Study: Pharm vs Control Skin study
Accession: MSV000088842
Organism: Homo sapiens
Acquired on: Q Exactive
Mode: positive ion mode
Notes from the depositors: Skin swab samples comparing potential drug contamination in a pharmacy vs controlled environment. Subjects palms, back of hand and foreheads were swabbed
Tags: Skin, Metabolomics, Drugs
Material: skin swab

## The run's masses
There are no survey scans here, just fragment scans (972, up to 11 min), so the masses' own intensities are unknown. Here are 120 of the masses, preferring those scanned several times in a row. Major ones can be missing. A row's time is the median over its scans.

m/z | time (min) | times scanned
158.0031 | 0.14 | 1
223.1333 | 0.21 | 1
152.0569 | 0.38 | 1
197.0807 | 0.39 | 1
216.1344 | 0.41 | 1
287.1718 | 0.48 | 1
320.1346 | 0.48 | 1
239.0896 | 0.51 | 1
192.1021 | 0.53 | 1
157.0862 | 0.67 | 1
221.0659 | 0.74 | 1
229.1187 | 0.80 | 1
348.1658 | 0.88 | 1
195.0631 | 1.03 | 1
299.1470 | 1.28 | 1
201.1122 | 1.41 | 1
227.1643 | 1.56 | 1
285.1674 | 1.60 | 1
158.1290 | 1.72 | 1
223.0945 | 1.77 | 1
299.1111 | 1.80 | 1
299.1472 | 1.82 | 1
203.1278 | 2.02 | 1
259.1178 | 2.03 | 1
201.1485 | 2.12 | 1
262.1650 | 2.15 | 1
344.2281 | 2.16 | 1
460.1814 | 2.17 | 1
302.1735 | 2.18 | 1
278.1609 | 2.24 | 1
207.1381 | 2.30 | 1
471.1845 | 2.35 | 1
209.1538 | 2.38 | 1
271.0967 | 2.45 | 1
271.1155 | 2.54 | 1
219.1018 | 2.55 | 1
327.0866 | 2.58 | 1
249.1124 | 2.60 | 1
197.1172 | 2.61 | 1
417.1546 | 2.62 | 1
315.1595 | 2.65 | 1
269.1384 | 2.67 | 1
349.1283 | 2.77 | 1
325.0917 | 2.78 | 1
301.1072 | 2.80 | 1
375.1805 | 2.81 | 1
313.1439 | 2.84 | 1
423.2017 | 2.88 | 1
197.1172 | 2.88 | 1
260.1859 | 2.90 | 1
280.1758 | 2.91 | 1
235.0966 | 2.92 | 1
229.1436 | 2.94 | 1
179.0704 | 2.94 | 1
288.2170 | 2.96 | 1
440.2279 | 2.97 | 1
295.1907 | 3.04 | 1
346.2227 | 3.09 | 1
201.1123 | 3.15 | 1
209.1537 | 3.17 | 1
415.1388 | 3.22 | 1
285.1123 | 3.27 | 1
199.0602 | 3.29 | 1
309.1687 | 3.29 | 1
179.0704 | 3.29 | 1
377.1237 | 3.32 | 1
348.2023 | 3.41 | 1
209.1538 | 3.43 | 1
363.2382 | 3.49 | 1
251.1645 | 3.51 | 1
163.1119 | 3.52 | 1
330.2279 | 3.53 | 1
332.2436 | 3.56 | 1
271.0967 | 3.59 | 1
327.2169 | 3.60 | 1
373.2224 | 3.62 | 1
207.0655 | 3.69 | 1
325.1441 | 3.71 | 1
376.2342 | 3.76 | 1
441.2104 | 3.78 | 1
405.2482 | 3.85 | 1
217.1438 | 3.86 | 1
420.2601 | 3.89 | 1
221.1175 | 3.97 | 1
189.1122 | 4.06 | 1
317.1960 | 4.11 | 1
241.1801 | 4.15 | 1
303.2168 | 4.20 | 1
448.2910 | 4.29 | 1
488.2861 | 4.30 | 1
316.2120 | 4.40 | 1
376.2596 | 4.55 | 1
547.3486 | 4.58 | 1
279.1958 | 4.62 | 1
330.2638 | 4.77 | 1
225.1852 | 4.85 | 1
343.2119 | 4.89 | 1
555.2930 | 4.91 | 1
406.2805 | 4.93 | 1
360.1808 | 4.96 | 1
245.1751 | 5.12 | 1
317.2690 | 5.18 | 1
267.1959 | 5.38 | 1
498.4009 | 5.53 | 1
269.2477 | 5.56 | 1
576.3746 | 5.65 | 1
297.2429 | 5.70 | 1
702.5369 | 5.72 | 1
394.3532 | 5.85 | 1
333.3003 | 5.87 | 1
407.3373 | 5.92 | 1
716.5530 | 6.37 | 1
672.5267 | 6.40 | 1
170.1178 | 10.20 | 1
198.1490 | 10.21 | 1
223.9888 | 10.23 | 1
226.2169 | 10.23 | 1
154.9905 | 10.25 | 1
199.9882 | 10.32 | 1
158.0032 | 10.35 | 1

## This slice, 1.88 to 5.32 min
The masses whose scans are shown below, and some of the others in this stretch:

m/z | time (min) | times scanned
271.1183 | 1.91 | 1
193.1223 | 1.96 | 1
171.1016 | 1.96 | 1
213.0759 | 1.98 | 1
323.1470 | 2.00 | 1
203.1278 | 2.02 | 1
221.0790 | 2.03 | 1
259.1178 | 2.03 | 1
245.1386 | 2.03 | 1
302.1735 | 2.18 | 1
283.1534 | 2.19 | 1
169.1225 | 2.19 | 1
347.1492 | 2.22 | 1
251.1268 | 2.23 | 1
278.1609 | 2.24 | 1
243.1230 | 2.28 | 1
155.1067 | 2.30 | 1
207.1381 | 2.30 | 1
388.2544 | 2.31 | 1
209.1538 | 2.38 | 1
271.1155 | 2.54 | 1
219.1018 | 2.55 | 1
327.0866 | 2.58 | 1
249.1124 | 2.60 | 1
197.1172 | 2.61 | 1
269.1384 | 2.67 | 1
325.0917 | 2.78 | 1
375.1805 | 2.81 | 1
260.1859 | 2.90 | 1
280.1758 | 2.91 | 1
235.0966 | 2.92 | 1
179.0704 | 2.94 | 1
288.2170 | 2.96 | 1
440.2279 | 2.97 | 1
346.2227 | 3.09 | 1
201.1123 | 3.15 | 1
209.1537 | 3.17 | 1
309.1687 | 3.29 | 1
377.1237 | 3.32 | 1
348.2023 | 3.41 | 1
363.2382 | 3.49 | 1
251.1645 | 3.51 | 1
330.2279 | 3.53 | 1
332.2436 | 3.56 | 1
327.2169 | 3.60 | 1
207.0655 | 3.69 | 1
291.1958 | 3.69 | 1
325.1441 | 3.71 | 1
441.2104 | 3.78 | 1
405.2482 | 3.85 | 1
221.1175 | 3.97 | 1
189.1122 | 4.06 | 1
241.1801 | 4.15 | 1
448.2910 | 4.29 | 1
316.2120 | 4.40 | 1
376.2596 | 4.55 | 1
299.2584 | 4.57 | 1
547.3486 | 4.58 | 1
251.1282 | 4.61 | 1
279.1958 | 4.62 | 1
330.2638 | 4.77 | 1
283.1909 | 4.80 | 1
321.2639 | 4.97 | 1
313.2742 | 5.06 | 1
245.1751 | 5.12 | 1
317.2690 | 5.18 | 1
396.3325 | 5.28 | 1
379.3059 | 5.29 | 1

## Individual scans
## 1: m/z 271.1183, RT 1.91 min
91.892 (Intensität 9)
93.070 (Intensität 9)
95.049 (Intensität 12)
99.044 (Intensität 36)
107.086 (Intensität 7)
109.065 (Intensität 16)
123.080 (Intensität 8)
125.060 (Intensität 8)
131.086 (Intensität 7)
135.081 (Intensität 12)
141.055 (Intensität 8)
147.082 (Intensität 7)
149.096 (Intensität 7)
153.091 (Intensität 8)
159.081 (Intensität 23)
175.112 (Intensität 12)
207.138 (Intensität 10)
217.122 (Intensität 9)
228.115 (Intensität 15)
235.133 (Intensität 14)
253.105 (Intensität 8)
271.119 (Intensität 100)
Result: Precursor loses C6H10O4 to 125.060, C6H10O5 to 109.065. Ranked ion formulas (unconfirmed): C13H19O6+ 0.84. The first would be C13H18O6 as [M+H]+. If C13H19O6+: fragment formulas: 175.112 C12H15O+, 159.081 C11H11O+, 153.091 C9H13O2+, 149.096 C10H13O+, 141.055 C7H9O3+, 135.081 C9H11O+, 131.086 C10H11+, 125.060 C7H9O2+, 109.065 C7H9O+, 107.086 C8H11+, 99.044 C5H7O2+, 95.049 C6H7O+, 93.070 C7H9+. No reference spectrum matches.

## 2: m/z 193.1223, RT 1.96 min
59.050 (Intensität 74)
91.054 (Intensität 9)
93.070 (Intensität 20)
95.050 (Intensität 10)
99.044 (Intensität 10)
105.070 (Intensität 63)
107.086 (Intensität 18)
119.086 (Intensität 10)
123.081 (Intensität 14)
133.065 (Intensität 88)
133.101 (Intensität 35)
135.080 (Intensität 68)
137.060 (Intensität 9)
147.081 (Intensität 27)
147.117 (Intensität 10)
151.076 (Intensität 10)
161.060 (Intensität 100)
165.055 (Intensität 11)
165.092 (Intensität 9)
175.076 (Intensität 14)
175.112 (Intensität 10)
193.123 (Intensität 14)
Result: The ion is C12H17O2+.
Peak formulas, by exact mass: 59.050: C3H7O+ (loss of C9H10O); 91.054: C7H7+ (loss of C5H10O2); 93.070: C7H9+ (loss of C5H8O2); 95.050: C6H7O+ (loss of C6H10O); 99.044: C5H7O2+ (loss of C7H10); 105.070: C8H9+ (loss of C4H8O2); 107.086: C8H11+ (loss of C4H6O2); 119.086: C9H11+ (loss of C3H6O2); 133.065: C9H9O+ (loss of C3H8O); 133.101: C10H13+ (loss of C2H4O2); 135.080: C9H11O+ (loss of C3H6O); 137.060: C8H9O2+ (loss of C4H8); 147.081: C10H11O+ (loss of C2H6O); 147.117: C11H15+ (loss of CH2O2); 151.076: C9H11O2+ (loss of C3H6); 165.092: C10H13O2+ (loss of C2H4); 175.112: C12H15O+ (loss of H2O); 193.123: C12H17O2+ precursor

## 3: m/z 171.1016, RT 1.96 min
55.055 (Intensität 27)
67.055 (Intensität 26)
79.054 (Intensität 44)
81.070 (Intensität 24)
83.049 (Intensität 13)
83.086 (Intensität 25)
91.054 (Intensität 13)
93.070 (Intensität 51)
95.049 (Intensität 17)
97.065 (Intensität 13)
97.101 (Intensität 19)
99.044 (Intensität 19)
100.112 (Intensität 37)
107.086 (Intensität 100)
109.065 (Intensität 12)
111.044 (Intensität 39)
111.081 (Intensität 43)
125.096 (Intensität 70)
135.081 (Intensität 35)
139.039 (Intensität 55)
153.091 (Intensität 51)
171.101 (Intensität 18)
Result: Ion C9H15O3+, likely [M+H]+ of C9H14O3; structure open.
Peak formulas, by exact mass: 55.055: C4H7+ (loss of C5H8O3); 67.055: C5H7+ (loss of C4H8O3); 79.054: C6H7+ (loss of C3H8O3); 81.070: C6H9+ (loss of C3H6O3); 83.049: C5H7O+ (loss of C4H8O2); 83.086: C6H11+ (loss of C3H4O3); 91.054: C7H7+; 93.070: C7H9+ (loss of C2H6O3); 95.049: C6H7O+ (loss of C3H8O2); 97.065: C6H9O+ (loss of C3H6O2); 97.101: C7H13+ (loss of C2H2O3); 99.044: C5H7O2+ (loss of C4H8O); 107.086: C8H11+ (loss of CH2O2 + H2O); 109.065: C7H9O+ (loss of C2H6O2); 111.044: C6H7O2+ (loss of C3H8O); 111.081: C7H11O+ (loss of C2H4O2); 135.081: C9H11O+ (loss of 2 H2O); 153.091: C9H13O2+ (loss of H2O); 171.101: C9H15O3+ precursor

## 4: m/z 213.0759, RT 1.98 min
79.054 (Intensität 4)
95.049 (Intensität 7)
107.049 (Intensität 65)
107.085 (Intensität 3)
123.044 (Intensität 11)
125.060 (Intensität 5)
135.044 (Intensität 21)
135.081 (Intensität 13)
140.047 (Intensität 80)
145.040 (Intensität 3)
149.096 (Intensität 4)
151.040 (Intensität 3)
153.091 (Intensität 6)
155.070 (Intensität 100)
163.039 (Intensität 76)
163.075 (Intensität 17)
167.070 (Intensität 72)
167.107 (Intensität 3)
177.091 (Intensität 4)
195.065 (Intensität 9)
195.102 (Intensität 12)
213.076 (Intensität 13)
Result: [M+H]+ of C10H12O5; best candidate, uncertain: Danielone, COc1cc(C(=O)CO)cc(OC)c1O.
Candidates for C10H12O5 [M+H]+, with the chance of each: Danielone, COc1cc(C(=O)CO)cc(OC)c1O, p=0.67; other, p=0.33
Peak formulas, by exact mass: 95.049: C6H7O+ (loss of C4H6O4); 107.049: C7H7O+ (loss of C3H6O4); 123.044: C7H7O2+ (loss of C3H6O3); 125.060: C7H9O2+ (loss of C3H4O3); 135.044: C8H7O2+ (loss of C2H6O3); 135.081: C9H11O+ (loss of CH2O4); 140.047: C7H8O3+•; 155.070: C8H11O3+ (loss of C2H2O2); 163.039: C9H7O3+; 167.070: C9H11O3+ (loss of CH2O2); 195.065: C10H11O4+ (loss of H2O); 213.076: C10H13O5+ precursor

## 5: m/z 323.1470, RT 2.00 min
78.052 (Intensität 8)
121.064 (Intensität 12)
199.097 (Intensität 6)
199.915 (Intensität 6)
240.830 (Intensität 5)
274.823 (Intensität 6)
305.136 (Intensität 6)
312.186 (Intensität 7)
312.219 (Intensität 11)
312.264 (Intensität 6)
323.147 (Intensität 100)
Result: The ion is C15H24NaO6+. This scan alone may not settle the call.

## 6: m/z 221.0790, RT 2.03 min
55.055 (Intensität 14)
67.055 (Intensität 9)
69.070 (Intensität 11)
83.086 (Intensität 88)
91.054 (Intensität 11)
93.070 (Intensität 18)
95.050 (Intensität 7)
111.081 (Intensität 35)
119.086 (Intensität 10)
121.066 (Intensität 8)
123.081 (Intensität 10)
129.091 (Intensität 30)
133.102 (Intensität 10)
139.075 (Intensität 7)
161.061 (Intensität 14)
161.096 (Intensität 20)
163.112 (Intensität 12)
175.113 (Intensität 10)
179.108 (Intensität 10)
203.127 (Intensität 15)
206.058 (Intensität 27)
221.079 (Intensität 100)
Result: Ion formula probably C10H14NaO4+. Another ion of the same compound would help confirm this.
Peak formulas, by exact mass: 55.055: C4H7+ (loss of C6H7NaO4); 67.055: C5H7+ (loss of C5H7NaO4); 69.070: C5H9+ (loss of C5H5NaO4); 83.086: C6H11+ (loss of C4H3NaO4); 91.054: C7H7+ (loss of C3H7NaO4); 93.070: C7H9+ (loss of C3H5NaO4); 95.050: C6H7O+ (loss of C4H7NaO3); 111.081: C7H11O+ (loss of C3H3NaO3); 119.086: C9H11+ (loss of CH3NaO4); 121.066: C8H9O+ (loss of C2H5NaO3); 129.091: C7H13O2+ (loss of C3HNaO2); 139.075: C8H11O2+ (loss of C2H3NaO2); 161.061: C10H9O2+; 221.079: C10H14NaO4+ precursor

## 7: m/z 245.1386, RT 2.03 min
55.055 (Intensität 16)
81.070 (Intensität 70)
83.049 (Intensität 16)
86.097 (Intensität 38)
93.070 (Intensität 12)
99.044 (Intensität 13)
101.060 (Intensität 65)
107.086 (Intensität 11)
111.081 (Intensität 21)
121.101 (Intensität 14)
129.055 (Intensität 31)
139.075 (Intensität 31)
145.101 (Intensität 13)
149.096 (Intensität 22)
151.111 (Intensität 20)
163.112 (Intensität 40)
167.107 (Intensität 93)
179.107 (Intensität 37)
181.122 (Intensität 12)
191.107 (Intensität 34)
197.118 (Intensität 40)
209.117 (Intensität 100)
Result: Precursor loses 2 H2O to 209.117, 3 H2O to 191.107, CH2O2 + H2O to 181.122. Small ions: 167.107 C10H15O2+, 151.111 C10H15O+, 129.055 C6H9O3+, 121.101 C9H13+, 111.081 C7H11O+, 107.086 C8H11+, 101.060 C5H9O2+, 99.044 C5H7O2+, 93.070 C7H9+, 86.097 C5H12N+, 83.049 C5H7O+, 81.070 C6H9+, 55.055 C4H7+. No formula scored well. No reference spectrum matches.

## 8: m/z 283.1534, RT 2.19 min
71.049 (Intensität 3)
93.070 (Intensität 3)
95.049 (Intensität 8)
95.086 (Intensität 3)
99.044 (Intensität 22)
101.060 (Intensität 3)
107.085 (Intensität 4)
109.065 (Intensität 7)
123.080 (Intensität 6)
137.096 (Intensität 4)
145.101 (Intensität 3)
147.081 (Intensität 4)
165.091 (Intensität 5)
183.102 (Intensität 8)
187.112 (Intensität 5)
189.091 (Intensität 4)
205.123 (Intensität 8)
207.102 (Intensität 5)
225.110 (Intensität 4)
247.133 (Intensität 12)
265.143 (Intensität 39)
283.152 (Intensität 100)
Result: Precursor loses H2O to 265.143, 2 H2O to 247.133. Small ions: 165.091 C10H13O2+, 145.101 C11H13+, 137.096 C9H13O+, 109.065 C7H9O+, 107.085 C8H11+, 101.060 C5H9O2+, 99.044 C5H7O2+, 95.086 C7H11+, 95.049 C6H7O+, 93.070 C7H9+, 71.049 C4H7O+. No formula scored well. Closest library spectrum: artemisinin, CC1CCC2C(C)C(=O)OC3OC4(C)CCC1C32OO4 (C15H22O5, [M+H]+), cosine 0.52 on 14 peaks; too weak to name it.

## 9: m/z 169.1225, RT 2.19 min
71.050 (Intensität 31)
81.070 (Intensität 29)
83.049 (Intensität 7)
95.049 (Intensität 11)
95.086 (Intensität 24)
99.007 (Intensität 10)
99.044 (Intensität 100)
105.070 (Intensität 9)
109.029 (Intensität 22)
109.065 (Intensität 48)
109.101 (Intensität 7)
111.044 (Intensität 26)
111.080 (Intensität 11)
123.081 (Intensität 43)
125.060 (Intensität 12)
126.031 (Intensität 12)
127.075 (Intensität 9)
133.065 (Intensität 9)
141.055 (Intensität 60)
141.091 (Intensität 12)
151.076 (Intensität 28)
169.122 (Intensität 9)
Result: Ion C10H17O2+, likely [M+H]+ of C10H16O2; structure open.
Peak formulas, by exact mass: 71.050: C4H7O+ (loss of C6H10O); 81.070: C6H9+ (loss of C4H8O2); 83.049: C5H7O+ (loss of C5H10O); 95.049: C6H7O+ (loss of C4H10O); 95.086: C7H11+ (loss of C3H6O2); 99.044: C5H7O2+ (loss of C5H10); 105.070: C8H9+; 109.065: C7H9O+ (loss of C3H8O); 109.101: C8H13+ (loss of C2H4O2); 111.044: C6H7O2+ (loss of C4H10); 111.080: C7H11O+ (loss of C3H6O); 125.060: C7H9O2+ (loss of C3H8); 127.075: C7H11O2+ (loss of C3H6); 141.091: C8H13O2+ (loss of C2H4); 169.122: C10H17O2+ precursor

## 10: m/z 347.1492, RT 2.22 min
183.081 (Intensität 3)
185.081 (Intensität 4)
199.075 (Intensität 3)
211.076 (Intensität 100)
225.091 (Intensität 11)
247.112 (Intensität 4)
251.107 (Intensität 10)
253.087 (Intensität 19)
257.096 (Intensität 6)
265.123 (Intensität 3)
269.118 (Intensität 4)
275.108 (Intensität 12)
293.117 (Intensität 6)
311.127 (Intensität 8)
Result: Tentatively Oc1ccc2cc1-c1cc(ccc1O)CC(O)C(O)CC(O)C(O)C2 or a related isomer (C19H22O6, [M+H]+).
Candidates for C19H22O6 [M+H]+, with the chance of each: Oc1ccc2cc1-c1cc(ccc1O)CC(O)C(O)CC(O)C(O)C2, p=0.35; Oc1ccc2cc1-c1cc(ccc1O)CC(O)C(O)C(O)CC(O)C2, p=0.11; other, p=0.54
Peak formulas, by exact mass: 185.081: C9H13O4+ (loss of C10H10O2); 211.076: C14H11O2+ (loss of C5H12O4); 225.091: C15H13O2+ (loss of C4H10O4); 251.107: C17H15O2+; 253.087: C16H13O3+; 257.096: C19H13O+; 275.108: C19H15O2+; 293.117: C19H17O3+ (loss of 3 H2O); 311.127: C19H19O4+ (loss of 2 H2O)

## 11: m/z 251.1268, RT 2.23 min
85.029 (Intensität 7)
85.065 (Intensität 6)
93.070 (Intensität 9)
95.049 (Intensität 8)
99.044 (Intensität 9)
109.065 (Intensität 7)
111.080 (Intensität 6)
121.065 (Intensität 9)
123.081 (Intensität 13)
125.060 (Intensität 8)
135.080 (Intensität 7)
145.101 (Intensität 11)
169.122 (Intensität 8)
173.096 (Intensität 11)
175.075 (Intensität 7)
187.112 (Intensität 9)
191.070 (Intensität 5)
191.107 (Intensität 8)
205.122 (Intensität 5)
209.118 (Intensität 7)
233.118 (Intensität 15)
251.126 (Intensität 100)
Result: Precursor loses CH2O2 to 205.122, C2H4O2 to 191.107, CH2O2 + H2O to 187.112. Small ions: 169.122 C10H17O2+, 145.101 C11H13+, 135.080 C9H11O+, 125.060 C7H9O2+, 121.065 C8H9O+, 111.080 C7H11O+, 109.065 C7H9O+, 99.044 C5H7O2+, 95.049 C6H7O+, 93.070 C7H9+, 85.065 C5H9O+, 85.029 C4H5O2+. No formula scored well. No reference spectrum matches.

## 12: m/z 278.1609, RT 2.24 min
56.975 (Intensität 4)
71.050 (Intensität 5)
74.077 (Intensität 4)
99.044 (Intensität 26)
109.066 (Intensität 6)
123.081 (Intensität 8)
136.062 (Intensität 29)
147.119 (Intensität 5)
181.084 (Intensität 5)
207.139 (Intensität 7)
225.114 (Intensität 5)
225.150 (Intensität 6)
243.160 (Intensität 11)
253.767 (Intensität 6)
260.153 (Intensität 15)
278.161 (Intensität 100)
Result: Ion formula probably C12H24NO6+. This scan alone may not settle the call.

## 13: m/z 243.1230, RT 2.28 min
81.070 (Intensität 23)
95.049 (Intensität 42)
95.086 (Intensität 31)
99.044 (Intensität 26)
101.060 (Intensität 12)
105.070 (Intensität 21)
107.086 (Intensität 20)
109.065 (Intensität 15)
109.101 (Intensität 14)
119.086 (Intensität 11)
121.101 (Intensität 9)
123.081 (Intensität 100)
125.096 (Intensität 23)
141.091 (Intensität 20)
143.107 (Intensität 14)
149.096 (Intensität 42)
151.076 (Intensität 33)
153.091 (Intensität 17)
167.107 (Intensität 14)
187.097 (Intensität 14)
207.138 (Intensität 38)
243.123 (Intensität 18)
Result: Ion C12H19O5+, likely [M+H]+ of C12H18O5; structure open.
Peak formulas, by exact mass: 81.070: C6H9+ (loss of C6H10O5); 95.049: C6H7O+ (loss of C6H12O4); 95.086: C7H11+ (loss of C5H8O5); 99.044: C5H7O2+ (loss of C7H12O3); 101.060: C5H9O2+ (loss of C7H10O3); 105.070: C8H9+ (loss of C4H10O5); 107.086: C8H11+ (loss of C4H8O5); 109.065: C7H9O+ (loss of C5H10O4); 109.101: C8H13+ (loss of C4H6O5); 119.086: C9H11+ (loss of C3H8O5); 121.101: C9H13+ (loss of C3H6O5); 141.091: C8H13O2+ (loss of C4H6O3); 143.107: C8H15O2+ (loss of C4H4O3); 149.096: C10H13O+ (loss of C2H6O4); 151.076: C9H11O2+ (loss of C3H8O3); 153.091: C9H13O2+ (loss of C3H6O3); 167.107: C10H15O2+ (loss of C2H4O3); 187.097: C9H15O4+ (loss of C3H4O); 243.123: C12H19O5+ precursor

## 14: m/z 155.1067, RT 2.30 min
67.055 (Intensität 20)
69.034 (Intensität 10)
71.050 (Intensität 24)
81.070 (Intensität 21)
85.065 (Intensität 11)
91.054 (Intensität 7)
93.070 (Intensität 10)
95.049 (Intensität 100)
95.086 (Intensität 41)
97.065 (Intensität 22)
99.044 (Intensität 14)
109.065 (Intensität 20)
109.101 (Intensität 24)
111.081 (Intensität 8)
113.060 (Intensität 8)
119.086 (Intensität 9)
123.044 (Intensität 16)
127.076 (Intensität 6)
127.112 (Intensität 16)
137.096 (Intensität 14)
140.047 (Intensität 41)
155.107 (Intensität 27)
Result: Ion C9H15O2+, likely [M+H]+ of C9H14O2; structure open.
Peak formulas, by exact mass: 67.055: C5H7+ (loss of C4H8O2); 69.034: C4H5O+ (loss of C5H10O); 71.050: C4H7O+ (loss of C5H8O); 81.070: C6H9+ (loss of C3H6O2); 85.065: C5H9O+ (loss of C4H6O); 91.054: C7H7+; 93.070: C7H9+ (loss of C2H6O2); 95.049: C6H7O+ (loss of C3H8O); 95.086: C7H11+ (loss of C2H4O2); 97.065: C6H9O+ (loss of C3H6O); 99.044: C5H7O2+ (loss of C4H8); 109.065: C7H9O+ (loss of C2H6O); 109.101: C8H13+ (loss of CH2O2); 111.081: C7H11O+ (loss of C2H4O); 113.060: C6H9O2+ (loss of C3H6); 119.086: C9H11+ (loss of 2 H2O); 127.076: C7H11O2+ (loss of C2H4); 127.112: C8H15O+ (loss of CO); 137.096: C9H13O+ (loss of H2O); 155.107: C9H15O2+ precursor

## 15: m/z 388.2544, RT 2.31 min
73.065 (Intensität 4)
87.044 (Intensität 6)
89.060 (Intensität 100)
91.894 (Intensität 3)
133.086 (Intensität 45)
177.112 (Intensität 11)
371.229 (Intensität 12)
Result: [M+NH4]+ of C16H34O9, probably Octaethylene glycol, OCCOCCOCCOCCOCCOCCOCCOCCO. Likely class: Organooxygen compounds.
Candidates for C16H34O9 [M+NH4]+, with the chance of each: Octaethylene glycol, OCCOCCOCCOCCOCCOCCOCCOCCO, p=0.89; other, p=0.11
Peak formulas, by exact mass: 87.044: C4H7O2+; 89.060: C4H9O2+; 133.086: C6H13O3+; 177.112: C8H17O4+; 371.229: C16H35O9+ (loss of NH3)

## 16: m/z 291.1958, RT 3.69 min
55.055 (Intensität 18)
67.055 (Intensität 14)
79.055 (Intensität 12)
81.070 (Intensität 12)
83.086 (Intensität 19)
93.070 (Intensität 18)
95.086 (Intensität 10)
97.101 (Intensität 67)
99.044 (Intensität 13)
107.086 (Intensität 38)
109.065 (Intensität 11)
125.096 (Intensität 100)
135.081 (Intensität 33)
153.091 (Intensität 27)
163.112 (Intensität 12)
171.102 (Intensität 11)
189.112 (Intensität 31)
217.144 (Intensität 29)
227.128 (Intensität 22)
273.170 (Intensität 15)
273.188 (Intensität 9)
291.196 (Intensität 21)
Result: The ion is C18H27O3+.
Peak formulas, by exact mass: 55.055: C4H7+; 67.055: C5H7+; 79.055: C6H7+; 81.070: C6H9+; 83.086: C6H11+; 93.070: C7H9+ (loss of C11H18O3); 95.086: C7H11+ (loss of C11H16O3); 97.101: C7H13+ (loss of C11H14O3); 99.044: C5H7O2+ (loss of C13H20O); 107.086: C8H11+ (loss of C10H16O3); 109.065: C7H9O+ (loss of C11H18O2); 135.081: C9H11O+ (loss of C9H16O2); 153.091: C9H13O2+ (loss of C9H14O); 163.112: C11H15O+ (loss of C7H12O2); 171.102: C9H15O3+ (loss of C9H12); 291.196: C18H27O3+ precursor

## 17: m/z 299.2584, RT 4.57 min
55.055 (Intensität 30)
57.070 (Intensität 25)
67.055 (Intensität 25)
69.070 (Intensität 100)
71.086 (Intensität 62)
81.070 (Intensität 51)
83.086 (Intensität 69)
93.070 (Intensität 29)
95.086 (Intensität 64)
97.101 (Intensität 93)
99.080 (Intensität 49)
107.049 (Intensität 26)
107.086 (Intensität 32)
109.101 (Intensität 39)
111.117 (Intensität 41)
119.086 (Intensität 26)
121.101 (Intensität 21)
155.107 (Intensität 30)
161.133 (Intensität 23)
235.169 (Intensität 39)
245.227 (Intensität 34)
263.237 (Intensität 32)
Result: Level 3: related to FA 18:2, with +H2O (+18.0106 Da). Ion formula C18H35O3+. Most simply water added: a hydrated form, or a less dehydrated ion of the same compound, position undetermined. The formula is firmer than the structure.
Peak formulas, by exact mass: 57.070: C4H9+; 67.055: C5H7+; 69.070: C5H9+; 71.086: C5H11+; 81.070: C6H9+; 83.086: C6H11+; 93.070: C7H9+; 95.086: C7H11+; 97.101: C7H13+; 99.080: C6H11O+; 107.086: C8H11+; 109.101: C8H13+ (loss of C10H22O3); 111.117: C8H15+ (loss of C10H20O3); 119.086: C9H11+; 121.101: C9H13+; 155.107: C9H15O2+ (loss of C9H20O); 161.133: C12H17+; 245.227: C18H29+ (loss of 3 H2O); 263.237: C18H31O+ (loss of 2 H2O)

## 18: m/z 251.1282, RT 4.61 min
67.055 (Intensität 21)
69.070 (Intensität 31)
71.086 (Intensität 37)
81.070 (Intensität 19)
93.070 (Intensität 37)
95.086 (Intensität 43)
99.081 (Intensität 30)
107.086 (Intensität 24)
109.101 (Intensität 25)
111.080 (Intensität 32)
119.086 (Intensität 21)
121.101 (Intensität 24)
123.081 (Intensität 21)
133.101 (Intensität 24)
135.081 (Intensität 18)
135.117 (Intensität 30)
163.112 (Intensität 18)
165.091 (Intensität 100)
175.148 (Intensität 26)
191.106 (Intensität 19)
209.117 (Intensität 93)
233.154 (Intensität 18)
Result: The ion is C14H19O4+.
Peak formulas, by exact mass: 67.055: C5H7+ (loss of C9H12O4); 69.070: C5H9+ (loss of C9H10O4); 71.086: C5H11+ (loss of C9H8O4); 81.070: C6H9+ (loss of C8H10O4); 93.070: C7H9+ (loss of C7H10O4); 95.086: C7H11+ (loss of C7H8O4); 99.081: C6H11O+ (loss of C8H8O3); 107.086: C8H11+ (loss of C6H8O4); 109.101: C8H13+ (loss of C6H6O4); 111.080: C7H11O+ (loss of C7H8O3); 119.086: C9H11+ (loss of C5H8O4); 121.101: C9H13+ (loss of C5H6O4); 133.101: C10H13+ (loss of C4H6O4); 135.081: C9H11O+ (loss of C5H8O3); 135.117: C10H15+ (loss of C4H4O4); 163.112: C11H15O+ (loss of C3H4O3); 165.091: C10H13O2+ (loss of C4H6O2); 191.106: C12H15O2+ (loss of C2H4O2); 209.117: C12H17O3+ (loss of C2H2O)

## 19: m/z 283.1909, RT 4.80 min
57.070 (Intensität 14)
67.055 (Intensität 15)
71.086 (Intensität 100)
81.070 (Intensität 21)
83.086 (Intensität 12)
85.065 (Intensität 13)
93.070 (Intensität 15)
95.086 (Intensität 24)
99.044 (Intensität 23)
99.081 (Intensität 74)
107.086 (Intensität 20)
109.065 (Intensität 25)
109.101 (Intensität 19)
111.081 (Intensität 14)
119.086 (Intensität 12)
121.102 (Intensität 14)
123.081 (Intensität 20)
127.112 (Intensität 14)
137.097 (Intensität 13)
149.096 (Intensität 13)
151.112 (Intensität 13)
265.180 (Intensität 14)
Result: The ion is C16H27O4+.
Peak formulas, by exact mass: 57.070: C4H9+; 67.055: C5H7+; 71.086: C5H11+; 81.070: C6H9+; 83.086: C6H11+; 85.065: C5H9O+ (loss of C11H18O3); 93.070: C7H9+ (loss of C9H18O4); 95.086: C7H11+ (loss of C9H16O4); 99.044: C5H7O2+ (loss of C11H20O2); 99.081: C6H11O+ (loss of C10H16O3); 107.086: C8H11+ (loss of C8H16O4); 109.065: C7H9O+ (loss of C9H18O3); 109.101: C8H13+ (loss of C8H14O4); 111.081: C7H11O+ (loss of C9H16O3); 119.086: C9H11+ (loss of C7H16O4); 121.102: C9H13+ (loss of C7H14O4); 127.112: C8H15O+ (loss of C8H12O3); 137.097: C9H13O+ (loss of C7H14O3); 149.096: C10H13O+ (loss of C6H14O3); 151.112: C10H15O+ (loss of C6H12O3); 265.180: C16H25O3+ (loss of H2O)

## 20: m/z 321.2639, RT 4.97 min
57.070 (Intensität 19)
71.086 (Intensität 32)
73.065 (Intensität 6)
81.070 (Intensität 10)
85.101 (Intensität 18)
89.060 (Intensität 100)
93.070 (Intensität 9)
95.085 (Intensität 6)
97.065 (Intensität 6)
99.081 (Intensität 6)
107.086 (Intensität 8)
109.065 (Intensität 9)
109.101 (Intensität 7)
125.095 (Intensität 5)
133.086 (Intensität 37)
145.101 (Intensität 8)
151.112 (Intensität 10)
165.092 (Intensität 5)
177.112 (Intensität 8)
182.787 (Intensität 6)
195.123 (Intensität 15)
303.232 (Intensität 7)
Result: Ion C17H37O5+, likely [M+H]+ of C17H36O5; structure open. Likely class: Organooxygen compounds.
Peak formulas, by exact mass: 57.070: C4H9+; 71.086: C5H11+; 73.065: C4H9O+; 81.070: C6H9+; 85.101: C6H13+; 93.070: C7H9+; 95.085: C7H11+; 97.065: C6H9O+; 99.081: C6H11O+; 107.086: C8H11+; 109.065: C7H9O+; 109.101: C8H13+; 145.101: C11H13+; 151.112: C10H15O+; 195.123: C8H19O5+ (loss of C9H18)

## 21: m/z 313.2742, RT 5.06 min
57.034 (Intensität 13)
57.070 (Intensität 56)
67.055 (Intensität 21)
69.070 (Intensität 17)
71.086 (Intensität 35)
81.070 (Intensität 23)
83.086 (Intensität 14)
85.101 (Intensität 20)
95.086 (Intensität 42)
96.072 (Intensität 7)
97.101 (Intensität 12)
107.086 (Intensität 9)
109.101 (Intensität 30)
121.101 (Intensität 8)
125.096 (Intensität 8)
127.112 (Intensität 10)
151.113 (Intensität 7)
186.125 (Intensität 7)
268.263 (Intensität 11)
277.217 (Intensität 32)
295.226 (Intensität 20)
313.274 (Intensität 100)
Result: The ion is C19H37O3+.
Peak formulas, by exact mass: 57.034: C3H5O+; 57.070: C4H9+; 67.055: C5H7+; 69.070: C5H9+; 71.086: C5H11+; 81.070: C6H9+; 83.086: C6H11+; 85.101: C6H13+; 95.086: C7H11+; 97.101: C7H13+; 107.086: C8H11+; 109.101: C8H13+; 121.101: C9H13+; 127.112: C8H15O+ (loss of C11H22O2); 151.113: C10H15O+; 313.274: C19H37O3+ precursor

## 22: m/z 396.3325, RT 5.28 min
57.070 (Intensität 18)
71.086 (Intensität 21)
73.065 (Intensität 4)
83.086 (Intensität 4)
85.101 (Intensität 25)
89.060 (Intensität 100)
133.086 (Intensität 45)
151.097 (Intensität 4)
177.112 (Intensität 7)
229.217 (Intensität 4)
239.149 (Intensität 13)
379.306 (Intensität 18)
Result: Tentatively 2-[2-[2-[2-(2-decoxyethoxy)ethoxy]ethoxy]ethoxy]ethanol, CCCCCCCCCCOCCOCCOCCOCCOCCO or a related isomer (C20H42O6, [M+NH4]+). Likely class: Organooxygen compounds.
Peak formulas, by exact mass: 57.070: C4H9+; 71.086: C5H11+; 73.065: C4H9O+; 85.101: C6H13+; 89.060: C4H9O2+; 133.086: C6H13O3+; 177.112: C8H17O4+; 239.149: C10H23O6+ (loss of C10H23N); 379.306: C20H43O6+ (loss of NH3)

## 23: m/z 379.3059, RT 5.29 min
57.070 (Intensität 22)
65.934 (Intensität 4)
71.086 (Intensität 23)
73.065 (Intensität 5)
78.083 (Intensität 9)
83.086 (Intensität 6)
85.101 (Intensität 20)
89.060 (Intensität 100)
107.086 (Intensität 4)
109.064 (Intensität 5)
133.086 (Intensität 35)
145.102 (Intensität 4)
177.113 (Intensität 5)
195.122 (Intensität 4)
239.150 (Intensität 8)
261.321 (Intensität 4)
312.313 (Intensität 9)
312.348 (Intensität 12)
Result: Elutes with scan 22, and together they fit one molecule, C20H42O6, as [M+NH4]+ there and [M+H]+ here. That would make the ion C20H43O6+.
Peak formulas, by exact mass: 57.070: C4H9+; 71.086: C5H11+; 73.065: C4H9O+; 83.086: C6H11+; 85.101: C6H13+; 89.060: C4H9O2+; 107.086: C8H11+; 109.064: C7H9O+; 133.086: C6H13O3+; 145.102: C11H13+; 177.113: C8H17O4+; 195.122: C8H19O5+ (loss of C12H24O); 239.150: C10H23O6+ (loss of C10H20)

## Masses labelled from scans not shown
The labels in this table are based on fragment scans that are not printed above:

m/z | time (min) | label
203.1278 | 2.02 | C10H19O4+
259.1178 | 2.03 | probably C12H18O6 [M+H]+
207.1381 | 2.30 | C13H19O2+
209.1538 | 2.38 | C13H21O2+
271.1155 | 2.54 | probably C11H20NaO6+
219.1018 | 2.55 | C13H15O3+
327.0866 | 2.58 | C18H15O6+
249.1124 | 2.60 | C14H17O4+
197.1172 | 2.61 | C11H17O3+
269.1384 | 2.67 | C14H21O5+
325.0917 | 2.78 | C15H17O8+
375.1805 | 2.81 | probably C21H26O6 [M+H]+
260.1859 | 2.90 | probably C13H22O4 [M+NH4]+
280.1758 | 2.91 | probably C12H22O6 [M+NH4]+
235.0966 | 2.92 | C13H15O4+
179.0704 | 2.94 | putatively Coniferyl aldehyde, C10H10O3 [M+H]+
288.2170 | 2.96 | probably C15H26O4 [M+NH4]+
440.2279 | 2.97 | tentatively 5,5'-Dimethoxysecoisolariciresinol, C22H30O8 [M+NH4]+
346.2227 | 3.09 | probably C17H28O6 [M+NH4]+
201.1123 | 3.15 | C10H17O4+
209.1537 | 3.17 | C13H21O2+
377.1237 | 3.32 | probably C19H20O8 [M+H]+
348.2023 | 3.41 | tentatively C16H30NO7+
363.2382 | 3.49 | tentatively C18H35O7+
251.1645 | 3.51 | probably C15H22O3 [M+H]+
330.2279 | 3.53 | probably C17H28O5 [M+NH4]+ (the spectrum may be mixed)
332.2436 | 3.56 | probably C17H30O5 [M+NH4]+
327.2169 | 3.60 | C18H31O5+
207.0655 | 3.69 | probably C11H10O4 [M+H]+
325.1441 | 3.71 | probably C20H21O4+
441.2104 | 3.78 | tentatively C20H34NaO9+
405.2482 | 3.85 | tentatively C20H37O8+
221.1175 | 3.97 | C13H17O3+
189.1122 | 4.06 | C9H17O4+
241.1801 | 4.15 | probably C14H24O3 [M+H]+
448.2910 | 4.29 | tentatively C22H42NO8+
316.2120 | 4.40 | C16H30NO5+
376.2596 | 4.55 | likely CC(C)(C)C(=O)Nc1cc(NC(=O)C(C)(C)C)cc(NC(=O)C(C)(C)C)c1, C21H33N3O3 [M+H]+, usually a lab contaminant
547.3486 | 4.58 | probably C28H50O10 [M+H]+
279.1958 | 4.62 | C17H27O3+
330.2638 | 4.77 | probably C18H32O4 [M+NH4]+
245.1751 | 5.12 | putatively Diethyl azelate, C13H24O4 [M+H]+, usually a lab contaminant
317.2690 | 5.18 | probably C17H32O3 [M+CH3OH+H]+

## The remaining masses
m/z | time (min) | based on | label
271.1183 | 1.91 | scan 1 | unlabelled
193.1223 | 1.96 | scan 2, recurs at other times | C12H17O2+ (perhaps background, or a peak's tail)
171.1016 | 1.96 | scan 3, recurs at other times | probably C9H14O3 [M+H]+ (perhaps background, or a peak's tail)
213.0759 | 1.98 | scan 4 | tentatively Danielone, C10H12O5 [M+H]+
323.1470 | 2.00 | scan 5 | probably C15H24NaO6+
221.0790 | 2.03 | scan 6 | tentatively C10H14NaO4+
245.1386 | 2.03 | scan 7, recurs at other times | unlabelled (perhaps background, or a peak's tail)
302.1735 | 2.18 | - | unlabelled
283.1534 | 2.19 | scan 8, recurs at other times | unlabelled (perhaps background, or a peak's tail)
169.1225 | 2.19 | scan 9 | probably C10H16O2 [M+H]+
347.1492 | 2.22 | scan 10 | tentatively Oc1ccc2cc1-c1cc(ccc1O)CC(O)C(O)CC(O)C(O)C2 or an isomer, C19H22O6 [M+H]+
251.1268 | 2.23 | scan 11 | unlabelled
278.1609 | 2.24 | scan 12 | tentatively C12H24NO6+
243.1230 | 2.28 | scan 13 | probably C12H18O5 [M+H]+
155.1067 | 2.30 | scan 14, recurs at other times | probably C9H14O2 [M+H]+ (perhaps background, or a peak's tail)
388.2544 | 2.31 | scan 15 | likely Octaethylene glycol, C16H34O9 [M+NH4]+, usually a lab contaminant
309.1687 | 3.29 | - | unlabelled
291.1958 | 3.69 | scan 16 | C18H27O3+
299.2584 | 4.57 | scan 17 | C18H35O3+
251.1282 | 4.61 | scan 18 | C14H19O4+
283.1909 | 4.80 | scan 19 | C16H27O4+
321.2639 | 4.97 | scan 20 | probably C17H36O5 [M+H]+
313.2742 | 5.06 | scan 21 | C19H37O3+
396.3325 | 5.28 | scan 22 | tentatively 2-[2-[2-[2-(2-decoxyethoxy)ethoxy]ethoxy]ethoxy]ethanol or an isomer, C20H42O6 [M+NH4]+, usually a lab contaminant
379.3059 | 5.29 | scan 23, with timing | probably [M+H]+ of the molecule that gives 396.3325 (C20H42O6), usually a lab contaminant

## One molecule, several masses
- At 5.28 min, 2 masses probably come from one molecule, tentatively 2-[2-[2-[2-(2-decoxyethoxy)ethoxy]ethoxy]ethoxy]ethanol or an isomer (C20H42O6), usually a lab contaminant: 396.3325 [M+NH4]+ and 379.3059 [M+H]+.